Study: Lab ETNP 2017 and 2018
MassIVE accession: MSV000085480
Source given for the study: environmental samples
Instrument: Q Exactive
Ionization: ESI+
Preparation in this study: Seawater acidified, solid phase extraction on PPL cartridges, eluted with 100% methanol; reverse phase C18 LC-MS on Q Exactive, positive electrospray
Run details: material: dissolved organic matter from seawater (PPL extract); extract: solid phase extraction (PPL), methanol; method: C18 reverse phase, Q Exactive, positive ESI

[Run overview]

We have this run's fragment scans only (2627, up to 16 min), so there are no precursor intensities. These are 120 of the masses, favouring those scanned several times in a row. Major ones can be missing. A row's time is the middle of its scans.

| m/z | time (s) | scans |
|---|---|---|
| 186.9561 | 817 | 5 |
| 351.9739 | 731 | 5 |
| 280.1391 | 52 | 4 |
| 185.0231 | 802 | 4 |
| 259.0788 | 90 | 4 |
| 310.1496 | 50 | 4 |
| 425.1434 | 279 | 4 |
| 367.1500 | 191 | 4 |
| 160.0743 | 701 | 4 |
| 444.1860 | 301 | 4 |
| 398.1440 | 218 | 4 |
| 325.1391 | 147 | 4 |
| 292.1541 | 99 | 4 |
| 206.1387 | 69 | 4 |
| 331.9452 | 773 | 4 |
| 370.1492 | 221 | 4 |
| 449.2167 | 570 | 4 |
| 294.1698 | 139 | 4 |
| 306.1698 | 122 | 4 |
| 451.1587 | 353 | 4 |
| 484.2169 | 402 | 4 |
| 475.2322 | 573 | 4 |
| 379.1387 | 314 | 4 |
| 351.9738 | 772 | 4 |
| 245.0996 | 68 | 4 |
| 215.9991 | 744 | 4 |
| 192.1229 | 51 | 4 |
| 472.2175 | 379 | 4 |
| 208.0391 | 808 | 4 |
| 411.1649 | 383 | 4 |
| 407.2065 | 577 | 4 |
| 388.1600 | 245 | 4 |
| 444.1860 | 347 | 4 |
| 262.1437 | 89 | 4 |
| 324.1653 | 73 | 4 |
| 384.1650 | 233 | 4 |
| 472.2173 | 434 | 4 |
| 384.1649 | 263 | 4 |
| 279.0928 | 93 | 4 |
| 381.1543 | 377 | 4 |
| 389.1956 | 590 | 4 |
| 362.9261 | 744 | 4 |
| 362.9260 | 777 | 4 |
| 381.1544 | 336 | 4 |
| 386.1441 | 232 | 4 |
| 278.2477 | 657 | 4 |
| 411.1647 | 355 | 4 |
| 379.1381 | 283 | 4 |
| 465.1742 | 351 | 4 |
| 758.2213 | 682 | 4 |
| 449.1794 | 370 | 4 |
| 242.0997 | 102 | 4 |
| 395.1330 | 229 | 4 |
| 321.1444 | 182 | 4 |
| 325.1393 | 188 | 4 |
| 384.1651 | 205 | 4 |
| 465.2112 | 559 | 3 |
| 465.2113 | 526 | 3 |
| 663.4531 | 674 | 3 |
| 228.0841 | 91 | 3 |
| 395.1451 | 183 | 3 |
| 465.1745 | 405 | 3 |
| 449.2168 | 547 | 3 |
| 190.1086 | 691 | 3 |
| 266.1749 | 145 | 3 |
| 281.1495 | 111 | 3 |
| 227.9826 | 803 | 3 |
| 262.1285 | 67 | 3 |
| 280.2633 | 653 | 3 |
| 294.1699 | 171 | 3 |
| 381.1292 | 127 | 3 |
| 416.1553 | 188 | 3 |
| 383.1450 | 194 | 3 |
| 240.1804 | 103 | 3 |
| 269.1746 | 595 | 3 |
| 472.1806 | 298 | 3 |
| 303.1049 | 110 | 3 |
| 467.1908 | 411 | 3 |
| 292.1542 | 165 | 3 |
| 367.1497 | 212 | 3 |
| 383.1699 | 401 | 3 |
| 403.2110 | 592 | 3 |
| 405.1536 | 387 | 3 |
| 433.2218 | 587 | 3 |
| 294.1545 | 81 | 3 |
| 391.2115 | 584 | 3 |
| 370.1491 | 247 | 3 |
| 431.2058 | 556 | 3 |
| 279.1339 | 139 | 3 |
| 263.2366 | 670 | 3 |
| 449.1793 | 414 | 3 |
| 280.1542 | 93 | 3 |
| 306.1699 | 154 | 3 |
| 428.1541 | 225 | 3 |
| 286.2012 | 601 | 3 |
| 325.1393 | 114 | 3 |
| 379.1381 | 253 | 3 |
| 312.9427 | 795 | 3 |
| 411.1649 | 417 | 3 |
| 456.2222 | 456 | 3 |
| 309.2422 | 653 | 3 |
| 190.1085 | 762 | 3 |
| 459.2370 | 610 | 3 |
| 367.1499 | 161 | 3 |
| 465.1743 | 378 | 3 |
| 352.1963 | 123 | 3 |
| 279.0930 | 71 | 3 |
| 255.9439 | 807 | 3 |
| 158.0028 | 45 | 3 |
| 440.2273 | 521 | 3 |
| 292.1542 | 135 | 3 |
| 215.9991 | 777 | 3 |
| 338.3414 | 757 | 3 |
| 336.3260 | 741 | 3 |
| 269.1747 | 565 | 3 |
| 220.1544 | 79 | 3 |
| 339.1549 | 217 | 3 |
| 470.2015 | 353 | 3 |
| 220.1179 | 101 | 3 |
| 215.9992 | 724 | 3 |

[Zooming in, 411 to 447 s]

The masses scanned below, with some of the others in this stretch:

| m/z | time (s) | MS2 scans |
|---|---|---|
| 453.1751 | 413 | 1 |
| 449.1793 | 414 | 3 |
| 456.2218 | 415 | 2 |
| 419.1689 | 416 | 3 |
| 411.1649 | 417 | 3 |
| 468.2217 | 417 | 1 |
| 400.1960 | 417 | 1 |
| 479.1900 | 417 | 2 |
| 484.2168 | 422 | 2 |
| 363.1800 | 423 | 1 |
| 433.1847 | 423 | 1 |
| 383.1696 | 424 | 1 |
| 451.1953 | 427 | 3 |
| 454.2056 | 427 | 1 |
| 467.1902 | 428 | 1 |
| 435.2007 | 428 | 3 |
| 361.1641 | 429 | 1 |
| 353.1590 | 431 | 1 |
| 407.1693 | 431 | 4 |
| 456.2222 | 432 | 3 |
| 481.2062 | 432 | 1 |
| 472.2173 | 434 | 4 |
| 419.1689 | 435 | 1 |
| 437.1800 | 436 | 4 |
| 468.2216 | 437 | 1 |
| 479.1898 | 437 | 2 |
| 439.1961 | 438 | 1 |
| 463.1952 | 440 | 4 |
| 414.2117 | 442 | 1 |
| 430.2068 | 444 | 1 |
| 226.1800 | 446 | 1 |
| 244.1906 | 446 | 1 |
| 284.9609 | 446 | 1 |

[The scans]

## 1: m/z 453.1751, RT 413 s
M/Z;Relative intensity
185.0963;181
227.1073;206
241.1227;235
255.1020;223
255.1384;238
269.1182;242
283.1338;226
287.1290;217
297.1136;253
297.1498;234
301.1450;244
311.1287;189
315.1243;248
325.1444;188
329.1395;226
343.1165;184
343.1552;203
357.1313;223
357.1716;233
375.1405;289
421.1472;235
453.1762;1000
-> Likely formula C22H28O10 ([M+H]+, ion C22H29O10+).
Fragment ions: m/z 185.0963 C13H13O+ | m/z 227.1073 C15H15O2+ | m/z 241.1227 C16H17O2+ | m/z 255.1020 C16H15O3+ | m/z 255.1384 C17H19O2+ | m/z 269.1182 C17H17O3+ | m/z 283.1338 C18H19O3+ | m/z 311.1287 C19H19O4+ | m/z 325.1444 C20H21O4+ | m/z 453.1762 precursor

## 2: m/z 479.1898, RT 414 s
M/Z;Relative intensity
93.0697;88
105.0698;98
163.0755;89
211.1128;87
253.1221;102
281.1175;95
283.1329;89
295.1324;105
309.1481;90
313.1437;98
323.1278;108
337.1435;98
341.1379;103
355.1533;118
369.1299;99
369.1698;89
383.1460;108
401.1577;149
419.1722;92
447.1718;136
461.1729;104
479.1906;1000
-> Tentative composition C24H31O10+. This scan alone may not settle the call.
Fragment ions: m/z 93.0697 C7H9+ | m/z 105.0698 C8H9+ | m/z 163.0755 C10H11O2+ | m/z 253.1221 C17H17O2+ | m/z 281.1175 C18H17O3+ | m/z 283.1329 C18H19O3+ | m/z 295.1324 C19H19O3+ | m/z 309.1481 C20H21O3+ | m/z 313.1437 C19H21O4+ | m/z 337.1435 C21H21O4+ | m/z 341.1379 C20H21O5+ | m/z 355.1533 C21H23O5+ | m/z 369.1698 C22H25O5+ | m/z 479.1906 precursor

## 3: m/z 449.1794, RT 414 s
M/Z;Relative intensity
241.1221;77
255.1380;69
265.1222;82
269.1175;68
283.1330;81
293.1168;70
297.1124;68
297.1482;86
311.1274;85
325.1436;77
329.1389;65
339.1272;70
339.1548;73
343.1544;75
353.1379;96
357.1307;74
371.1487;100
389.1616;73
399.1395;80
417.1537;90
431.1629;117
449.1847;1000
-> Likely calcium adduct ion: CaC17H33N2O9+.

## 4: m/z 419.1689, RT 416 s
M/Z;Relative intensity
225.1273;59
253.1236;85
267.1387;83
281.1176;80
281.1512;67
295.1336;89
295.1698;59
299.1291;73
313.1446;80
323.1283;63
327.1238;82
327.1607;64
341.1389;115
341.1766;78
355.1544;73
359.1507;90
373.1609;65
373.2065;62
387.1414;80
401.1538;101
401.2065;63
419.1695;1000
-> Tentative composition C22H27O8+. This scan alone may not settle the call.

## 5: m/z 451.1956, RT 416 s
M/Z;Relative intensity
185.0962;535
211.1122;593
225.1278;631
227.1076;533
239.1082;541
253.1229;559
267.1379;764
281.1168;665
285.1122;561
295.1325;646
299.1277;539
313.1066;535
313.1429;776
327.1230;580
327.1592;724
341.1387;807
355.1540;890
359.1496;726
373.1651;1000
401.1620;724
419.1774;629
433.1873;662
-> Likely formula C23H30O9 ([M+H]+, ion C23H31O9+).
Fragment ions: m/z 185.0962 C13H13O+ | m/z 211.1122 C15H15O+ | m/z 225.1278 C16H17O+ | m/z 227.1076 C15H15O2+ | m/z 253.1229 C17H17O2+ | m/z 267.1379 C18H19O2+ | m/z 285.1122 C17H17O4+ | m/z 299.1277 C18H19O4+ | m/z 313.1429 C19H21O4+ | m/z 327.1592 C20H23O4+ | m/z 341.1387 C20H21O5+ | m/z 355.1540 C21H23O5+ | m/z 359.1496 C20H23O6+ | m/z 373.1651 C21H25O6+

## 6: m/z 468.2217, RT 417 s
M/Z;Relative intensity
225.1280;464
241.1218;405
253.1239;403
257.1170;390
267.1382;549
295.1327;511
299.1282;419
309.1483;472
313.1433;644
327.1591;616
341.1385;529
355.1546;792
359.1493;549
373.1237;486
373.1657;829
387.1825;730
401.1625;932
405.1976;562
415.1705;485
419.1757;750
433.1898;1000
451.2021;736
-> Likely formula C23H30O9 ([M+NH4]+, ion C23H34NO9+).

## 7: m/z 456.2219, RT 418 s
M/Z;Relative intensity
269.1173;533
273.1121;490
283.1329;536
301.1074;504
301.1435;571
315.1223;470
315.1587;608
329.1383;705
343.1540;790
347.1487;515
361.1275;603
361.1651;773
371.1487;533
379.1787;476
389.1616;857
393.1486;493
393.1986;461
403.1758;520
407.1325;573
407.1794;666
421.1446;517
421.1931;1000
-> Composition C22H34NO9+; not identified further.

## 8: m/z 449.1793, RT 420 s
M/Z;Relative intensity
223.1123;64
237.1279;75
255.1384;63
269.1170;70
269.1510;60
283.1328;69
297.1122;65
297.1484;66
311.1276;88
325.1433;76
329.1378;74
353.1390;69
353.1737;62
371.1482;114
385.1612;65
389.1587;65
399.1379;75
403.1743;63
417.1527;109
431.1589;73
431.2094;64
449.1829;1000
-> Likely metal adduct ion.

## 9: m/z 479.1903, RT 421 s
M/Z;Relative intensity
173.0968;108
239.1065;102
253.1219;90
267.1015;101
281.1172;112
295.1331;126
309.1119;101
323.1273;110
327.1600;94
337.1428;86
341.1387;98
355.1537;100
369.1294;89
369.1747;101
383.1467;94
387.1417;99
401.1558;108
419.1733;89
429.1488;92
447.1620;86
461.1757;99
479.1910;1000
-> Tentative composition C24H31O10+.
Fragment ions: m/z 173.0968 C12H13O+ | m/z 239.1065 C16H15O2+ | m/z 253.1219 C17H17O2+ | m/z 267.1015 C17H15O3+ | m/z 281.1172 C18H17O3+ | m/z 295.1331 C19H19O3+ | m/z 327.1600 C20H23O4+ | m/z 337.1428 C21H21O4+ | m/z 341.1387 C20H21O5+ | m/z 355.1537 C21H23O5+ | m/z 479.1910 precursor

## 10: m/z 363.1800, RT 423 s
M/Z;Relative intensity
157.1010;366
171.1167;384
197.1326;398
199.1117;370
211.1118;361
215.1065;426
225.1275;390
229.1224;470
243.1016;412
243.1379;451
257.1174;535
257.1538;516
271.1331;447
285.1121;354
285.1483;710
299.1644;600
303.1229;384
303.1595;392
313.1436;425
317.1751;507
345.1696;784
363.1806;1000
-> Composition C20H27O6+; not identified further. This scan alone may not settle the call.
Fragment ions: m/z 157.1010 C12H13+ | m/z 171.1167 C13H15+ | m/z 197.1326 C15H17+ | m/z 199.1117 C14H15O+ | m/z 211.1118 C15H15O+ | m/z 215.1065 C14H15O2+ | m/z 225.1275 C16H17O+ | m/z 229.1224 C15H17O2+ | m/z 243.1016 C15H15O3+ | m/z 243.1379 C16H19O2+ | m/z 257.1174 C16H17O3+ | m/z 257.1538 C17H21O2+ | m/z 271.1331 C17H19O3+ | m/z 285.1121 C17H17O4+ | m/z 285.1483 C18H21O3+ | m/z 299.1644 C19H23O3+ | m/z 303.1229 C17H19O5+ | m/z 303.1595 C18H23O4+ | m/z 313.1436 C19H21O4+ | m/z 317.1751 C19H25O4+ | m/z 345.1696 C20H25O5+ | m/z 363.1806 precursor

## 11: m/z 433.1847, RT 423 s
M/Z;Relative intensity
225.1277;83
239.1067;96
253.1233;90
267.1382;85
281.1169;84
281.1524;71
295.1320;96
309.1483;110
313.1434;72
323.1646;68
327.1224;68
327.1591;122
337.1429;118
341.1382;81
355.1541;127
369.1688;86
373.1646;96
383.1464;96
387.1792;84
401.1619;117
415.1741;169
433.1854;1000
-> Likely formula C23H28O8 ([M+H]+, ion C23H29O8+). This scan alone may not settle the call.
Possible structures for C23H28O8 [M+H]+ (probability): Salvinorin A, COC(=O)C1CC(OC(C)=O)C(=O)C2C1(C)CCC1C(=O)OC(c3ccoc3)CC12C: 0.14 | COC(=O)C1=CCC23CCC(C(C)(C=CC=C(C)C(=O)O)OC2=O)C3(C(=O)OC)CC1: 0.09 | COC(=O)C1C(=O)OC2(C=C(C)C(C)=O)C1(C)CC1OC(=O)C23CCC(=O)C(C)(C)C13 (in silico): 0.03 | none of these: 0.74
Fragment ions: m/z 225.1277 C16H17O+ | m/z 239.1067 C16H15O2+ | m/z 253.1233 C17H17O2+ | m/z 267.1382 C18H19O2+ | m/z 281.1169 C18H17O3+ | m/z 295.1320 C19H19O3+ | m/z 309.1483 C20H21O3+ | m/z 313.1434 C19H21O4+ | m/z 323.1646 C21H23O3+ | m/z 327.1224 C19H19O5+ | m/z 327.1591 C20H23O4+ | m/z 337.1429 C21H21O4+ | m/z 341.1382 C20H21O5+ | m/z 355.1541 C21H23O5+ | m/z 369.1688 C22H25O5+ | m/z 373.1646 C21H25O6+ | m/z 387.1792 C22H27O6+ | m/z 415.1741 C23H27O7+ | m/z 433.1854 precursor

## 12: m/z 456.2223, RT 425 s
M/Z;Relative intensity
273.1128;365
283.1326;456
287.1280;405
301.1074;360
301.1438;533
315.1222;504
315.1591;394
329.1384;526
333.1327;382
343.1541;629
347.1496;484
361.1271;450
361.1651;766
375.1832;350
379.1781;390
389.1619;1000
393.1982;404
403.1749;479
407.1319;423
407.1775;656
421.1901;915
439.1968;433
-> Composition C22H34NO9+; not identified further.

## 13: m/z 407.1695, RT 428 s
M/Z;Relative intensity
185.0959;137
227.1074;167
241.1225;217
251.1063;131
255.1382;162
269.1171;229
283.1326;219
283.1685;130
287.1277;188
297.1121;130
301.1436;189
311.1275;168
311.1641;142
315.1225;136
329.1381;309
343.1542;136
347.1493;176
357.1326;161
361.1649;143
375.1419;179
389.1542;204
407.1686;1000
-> Likely formula C21H26O8 ([M+H]+, ion C21H27O8+).
Fragment ions: m/z 185.0959 C13H13O+ | m/z 227.1074 C15H15O2+ | m/z 241.1225 C16H17O2+ | m/z 255.1382 C17H19O2+ | m/z 269.1171 C17H17O3+ | m/z 283.1326 C18H19O3+ | m/z 283.1685 C19H23O2+ | m/z 287.1277 C17H19O4+ | m/z 297.1121 C18H17O4+ | m/z 301.1436 C18H21O4+ | m/z 311.1275 C19H19O4+ | m/z 311.1641 C20H23O3+ | m/z 315.1225 C18H19O5+ | m/z 329.1381 C19H21O5+ | m/z 343.1542 C20H23O5+ | m/z 347.1493 C19H23O6+ | m/z 357.1326 C20H21O6+ | m/z 361.1649 C20H25O6+ | m/z 407.1686 precursor

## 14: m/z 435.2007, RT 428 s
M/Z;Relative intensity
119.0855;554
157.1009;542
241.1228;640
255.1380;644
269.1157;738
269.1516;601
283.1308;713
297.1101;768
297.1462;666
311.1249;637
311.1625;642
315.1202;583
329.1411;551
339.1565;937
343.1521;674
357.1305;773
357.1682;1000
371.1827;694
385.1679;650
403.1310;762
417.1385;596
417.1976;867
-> Composition C23H31O8+; not identified further. This scan alone may not settle the call.

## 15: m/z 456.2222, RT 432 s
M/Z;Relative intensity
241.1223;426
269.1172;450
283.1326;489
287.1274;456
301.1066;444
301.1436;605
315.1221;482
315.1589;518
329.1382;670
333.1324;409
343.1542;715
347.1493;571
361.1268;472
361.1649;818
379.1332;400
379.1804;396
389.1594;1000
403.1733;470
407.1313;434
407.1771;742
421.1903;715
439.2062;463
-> Composition C22H34NO9+; not identified further.

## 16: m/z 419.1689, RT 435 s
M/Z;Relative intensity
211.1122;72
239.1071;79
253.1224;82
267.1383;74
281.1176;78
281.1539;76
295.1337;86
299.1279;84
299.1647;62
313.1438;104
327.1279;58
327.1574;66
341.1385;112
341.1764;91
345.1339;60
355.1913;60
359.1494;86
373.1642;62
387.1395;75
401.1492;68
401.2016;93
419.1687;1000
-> Tentative composition C22H27O8+. This scan alone may not settle the call.
Fragment ions: m/z 211.1122 C15H15O+ | m/z 239.1071 C16H15O2+ | m/z 253.1224 C17H17O2+ | m/z 267.1383 C18H19O2+ | m/z 281.1176 C18H17O3+ | m/z 281.1539 C19H21O2+ | m/z 295.1337 C19H19O3+ | m/z 299.1279 C18H19O4+ | m/z 299.1647 C19H23O3+ | m/z 313.1438 C19H21O4+ | m/z 341.1385 C20H21O5+ | m/z 345.1339 C19H21O6+ | m/z 359.1494 C20H23O6+ | m/z 373.1642 C21H25O6+ | m/z 419.1687 precursor

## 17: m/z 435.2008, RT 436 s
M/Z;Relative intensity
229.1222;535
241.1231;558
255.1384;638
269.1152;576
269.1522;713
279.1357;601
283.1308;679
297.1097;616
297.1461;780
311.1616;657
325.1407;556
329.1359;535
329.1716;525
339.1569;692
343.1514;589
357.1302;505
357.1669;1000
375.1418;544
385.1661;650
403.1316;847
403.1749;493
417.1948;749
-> Composition C23H31O8+; not identified further. This scan alone may not settle the call.

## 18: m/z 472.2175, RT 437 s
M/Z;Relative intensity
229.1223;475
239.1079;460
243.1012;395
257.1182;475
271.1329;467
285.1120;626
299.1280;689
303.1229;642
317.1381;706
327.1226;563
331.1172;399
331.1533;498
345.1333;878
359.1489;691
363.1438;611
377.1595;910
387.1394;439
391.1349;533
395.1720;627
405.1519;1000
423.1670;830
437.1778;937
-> Composition C22H34NO10+; not identified further.

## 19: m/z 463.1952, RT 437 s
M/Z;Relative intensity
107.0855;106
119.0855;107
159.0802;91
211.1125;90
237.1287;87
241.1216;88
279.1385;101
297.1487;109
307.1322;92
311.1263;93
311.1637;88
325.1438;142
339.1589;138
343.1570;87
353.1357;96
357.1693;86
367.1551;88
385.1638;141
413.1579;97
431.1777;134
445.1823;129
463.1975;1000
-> Tentative composition C24H31O9+.
Possible structures for C24H30O9 [M+H]+ (probability): COC(=O)C1CC(OC(C)=O)C(=O)C2C1(C)CCC1C(=O)OC(C(O)c3ccco3)CC12C: 0.29 | COC(=O)C1CC(OC(C)=O)C(=O)C2C1(C)CCC1C(=O)OC(c3ccoc3CO)CC12C: 0.18 | none of these: 0.53
Fragment ions: m/z 107.0855 C8H11+ | m/z 119.0855 C9H11+ | m/z 159.0802 C11H11O+ | m/z 211.1125 C15H15O+ | m/z 241.1216 C16H17O2+ | m/z 279.1385 C19H19O2+ | m/z 297.1487 C19H21O3+ | m/z 311.1637 C20H23O3+ | m/z 325.1438 C20H21O4+ | m/z 339.1589 C21H23O4+ | m/z 357.1693 C21H25O5+ | m/z 367.1551 C22H23O5+ | m/z 385.1638 C22H25O6+ | m/z 463.1975 precursor

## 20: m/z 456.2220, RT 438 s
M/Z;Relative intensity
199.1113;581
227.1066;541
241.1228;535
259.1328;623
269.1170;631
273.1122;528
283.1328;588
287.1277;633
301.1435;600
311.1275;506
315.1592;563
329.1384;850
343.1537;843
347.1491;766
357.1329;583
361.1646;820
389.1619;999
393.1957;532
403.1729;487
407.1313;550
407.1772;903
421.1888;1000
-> Likely formula C22H30O9 ([M+NH4]+, ion C22H34NO9+).

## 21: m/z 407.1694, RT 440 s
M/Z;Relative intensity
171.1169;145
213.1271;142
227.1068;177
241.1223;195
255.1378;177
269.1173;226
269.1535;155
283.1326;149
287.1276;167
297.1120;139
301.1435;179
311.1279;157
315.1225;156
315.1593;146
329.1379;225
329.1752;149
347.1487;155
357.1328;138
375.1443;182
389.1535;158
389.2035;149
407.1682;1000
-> Likely formula C21H26O8 ([M+H]+, ion C21H27O8+).
Fragment ions: m/z 171.1169 C13H15+ | m/z 213.1271 C15H17O+ | m/z 227.1068 C15H15O2+ | m/z 241.1223 C16H17O2+ | m/z 255.1378 C17H19O2+ | m/z 269.1173 C17H17O3+ | m/z 269.1535 C18H21O2+ | m/z 283.1326 C18H19O3+ | m/z 287.1276 C17H19O4+ | m/z 297.1120 C18H17O4+ | m/z 301.1435 C18H21O4+ | m/z 311.1279 C19H19O4+ | m/z 315.1225 C18H19O5+ | m/z 315.1593 C19H23O4+ | m/z 329.1379 C19H21O5+ | m/z 329.1752 C20H25O4+ | m/z 347.1487 C19H23O6+ | m/z 357.1328 C20H21O6+ | m/z 375.1443 C20H23O7+ | m/z 407.1682 precursor

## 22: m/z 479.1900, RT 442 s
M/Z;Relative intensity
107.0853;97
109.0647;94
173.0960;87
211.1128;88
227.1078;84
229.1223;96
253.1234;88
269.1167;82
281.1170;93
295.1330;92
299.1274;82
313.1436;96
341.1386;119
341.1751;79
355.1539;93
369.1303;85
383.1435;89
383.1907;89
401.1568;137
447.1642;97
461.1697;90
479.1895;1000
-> Tentative composition C24H31O10+. This scan alone may not settle the call.
Fragment ions: m/z 107.0853 C8H11+ | m/z 109.0647 C7H9O+ | m/z 173.0960 C12H13O+ | m/z 229.1223 C15H17O2+ | m/z 269.1167 C17H17O3+ | m/z 281.1170 C18H17O3+ | m/z 295.1330 C19H19O3+ | m/z 299.1274 C18H19O4+ | m/z 313.1436 C19H21O4+ | m/z 341.1386 C20H21O5+ | m/z 341.1751 C21H25O4+ | m/z 355.1539 C21H23O5+ | m/z 447.1642 C23H27O9+ | m/z 479.1895 precursor

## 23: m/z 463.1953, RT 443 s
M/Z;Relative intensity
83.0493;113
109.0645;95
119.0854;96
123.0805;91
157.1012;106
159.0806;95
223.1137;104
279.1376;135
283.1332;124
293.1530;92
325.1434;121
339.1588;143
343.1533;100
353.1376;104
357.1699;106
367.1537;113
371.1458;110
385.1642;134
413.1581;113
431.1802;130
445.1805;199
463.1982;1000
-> Tentative composition C24H31O9+.
Possible structures for C24H30O9 [M+H]+ (probability): COC(=O)C1CC(OC(C)=O)C(=O)C2C1(C)CCC1C(=O)OC(C(O)c3ccco3)CC12C: 0.29 | COC(=O)C1CC(OC(C)=O)C(=O)C2C1(C)CCC1C(=O)OC(c3ccoc3CO)CC12C: 0.20 | none of these: 0.51
Fragment ions: m/z 83.0493 C5H7O+ | m/z 109.0645 C7H9O+ | m/z 119.0854 C9H11+ | m/z 123.0805 C8H11O+ | m/z 157.1012 C12H13+ | m/z 159.0806 C11H11O+ | m/z 279.1376 C19H19O2+ | m/z 283.1332 C18H19O3+ | m/z 293.1530 C20H21O2+ | m/z 325.1434 C20H21O4+ | m/z 339.1588 C21H23O4+ | m/z 343.1533 C20H23O5+ | m/z 353.1376 C21H21O5+ | m/z 357.1699 C21H25O5+ | m/z 367.1537 C22H23O5+ | m/z 385.1642 C22H25O6+ | m/z 413.1581 C23H25O7+ | m/z 463.1982 precursor

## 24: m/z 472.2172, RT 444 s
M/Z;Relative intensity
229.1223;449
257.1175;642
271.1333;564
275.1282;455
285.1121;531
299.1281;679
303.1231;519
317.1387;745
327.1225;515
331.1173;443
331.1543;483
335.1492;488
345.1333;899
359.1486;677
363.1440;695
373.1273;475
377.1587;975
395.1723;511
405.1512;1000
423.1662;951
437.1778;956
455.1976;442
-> Likely formula C22H30O10 ([M+NH4]+, ion C22H34NO10+).
Fragment ions: m/z 229.1223 C15H17O2+ | m/z 257.1175 C16H17O3+ | m/z 275.1282 C16H19O4+ | m/z 327.1225 C19H19O5+ | m/z 331.1543 C19H23O5+ | m/z 335.1492 C18H23O6+ | m/z 345.1333 C19H21O6+ | m/z 359.1486 C20H23O6+ | m/z 363.1440 C19H23O7+ | m/z 373.1273 C20H21O7+ | m/z 377.1587 C20H25O7+ | m/z 423.1662 C21H27O9+

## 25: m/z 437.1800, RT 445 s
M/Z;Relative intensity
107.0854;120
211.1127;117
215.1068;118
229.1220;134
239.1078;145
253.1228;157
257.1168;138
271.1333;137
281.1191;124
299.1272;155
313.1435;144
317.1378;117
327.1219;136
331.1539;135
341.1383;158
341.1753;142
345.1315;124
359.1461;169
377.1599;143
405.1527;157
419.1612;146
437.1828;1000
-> Likely formula C22H28O9 ([M+H]+, ion C22H29O9+).
Fragment ions: m/z 107.0854 C8H11+ | m/z 211.1127 C15H15O+ | m/z 215.1068 C14H15O2+ | m/z 229.1220 C15H17O2+ | m/z 253.1228 C17H17O2+ | m/z 257.1168 C16H17O3+ | m/z 271.1333 C17H19O3+ | m/z 299.1272 C18H19O4+ | m/z 313.1435 C19H21O4+ | m/z 317.1378 C18H21O5+ | m/z 327.1219 C19H19O5+ | m/z 331.1539 C19H23O5+ | m/z 341.1383 C20H21O5+ | m/z 341.1753 C21H25O4+ | m/z 377.1599 C20H25O7+ | m/z 437.1828 precursor

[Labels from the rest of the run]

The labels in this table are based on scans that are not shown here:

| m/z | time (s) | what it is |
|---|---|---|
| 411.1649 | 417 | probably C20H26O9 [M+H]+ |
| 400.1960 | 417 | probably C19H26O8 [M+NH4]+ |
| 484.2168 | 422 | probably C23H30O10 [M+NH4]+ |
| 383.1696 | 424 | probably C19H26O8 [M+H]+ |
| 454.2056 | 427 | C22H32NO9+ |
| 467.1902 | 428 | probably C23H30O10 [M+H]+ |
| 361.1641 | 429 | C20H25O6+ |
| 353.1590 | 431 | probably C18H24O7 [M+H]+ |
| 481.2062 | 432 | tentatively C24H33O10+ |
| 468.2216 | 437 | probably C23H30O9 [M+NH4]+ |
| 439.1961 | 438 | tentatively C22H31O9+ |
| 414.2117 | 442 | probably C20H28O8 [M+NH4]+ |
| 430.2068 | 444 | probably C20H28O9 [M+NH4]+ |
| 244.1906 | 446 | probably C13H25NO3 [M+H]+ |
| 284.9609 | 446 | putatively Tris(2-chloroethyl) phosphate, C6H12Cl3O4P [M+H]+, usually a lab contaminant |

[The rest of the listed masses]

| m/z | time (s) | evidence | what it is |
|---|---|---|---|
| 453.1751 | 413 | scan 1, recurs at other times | probably C22H28O10 [M+H]+ (perhaps background, or a peak's tail) |
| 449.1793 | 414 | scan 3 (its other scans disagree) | probably a calcium adduct ion |
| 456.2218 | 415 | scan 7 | probably C22H34NO9+ |
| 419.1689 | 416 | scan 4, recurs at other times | tentatively C22H27O8+ (perhaps background, or a peak's tail) |
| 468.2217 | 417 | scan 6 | probably C23H30O9 [M+NH4]+ |
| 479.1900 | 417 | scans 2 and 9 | tentatively C24H31O10+ |
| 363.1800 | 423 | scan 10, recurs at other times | probably C20H27O6+ (perhaps background, or a peak's tail) |
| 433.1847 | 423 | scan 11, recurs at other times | probably C23H28O8 [M+H]+ (perhaps background, or a peak's tail) |
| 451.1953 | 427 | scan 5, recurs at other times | probably C23H30O9 [M+H]+ (perhaps background, or a peak's tail) |
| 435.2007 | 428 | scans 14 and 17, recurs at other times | probably C23H31O8+ (perhaps background, or a peak's tail) |
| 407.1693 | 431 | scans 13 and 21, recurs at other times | probably C21H26O8 [M+H]+ (perhaps background, or a peak's tail) |
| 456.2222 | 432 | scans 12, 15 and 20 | probably C22H30O9 [M+NH4]+ |
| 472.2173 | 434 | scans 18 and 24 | probably C22H30O10 [M+NH4]+ |
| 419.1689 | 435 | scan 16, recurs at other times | tentatively C22H27O8+ (perhaps background, or a peak's tail) |
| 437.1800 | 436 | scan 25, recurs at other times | probably C22H28O9 [M+H]+ (perhaps background, or a peak's tail) |
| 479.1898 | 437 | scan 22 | tentatively C24H31O10+ |
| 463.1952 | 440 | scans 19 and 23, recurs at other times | tentatively C24H31O9+ (perhaps background, or a peak's tail) |
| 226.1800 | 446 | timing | probably [M+H-H2O]+ of the molecule that gives 244.1906 (C13H25NO3) |

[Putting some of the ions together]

- At 446 s, 2 masses probably come from one molecule, C13H25NO3: 244.1906 [M+H]+ and 226.1800 [M+H-H2O]+.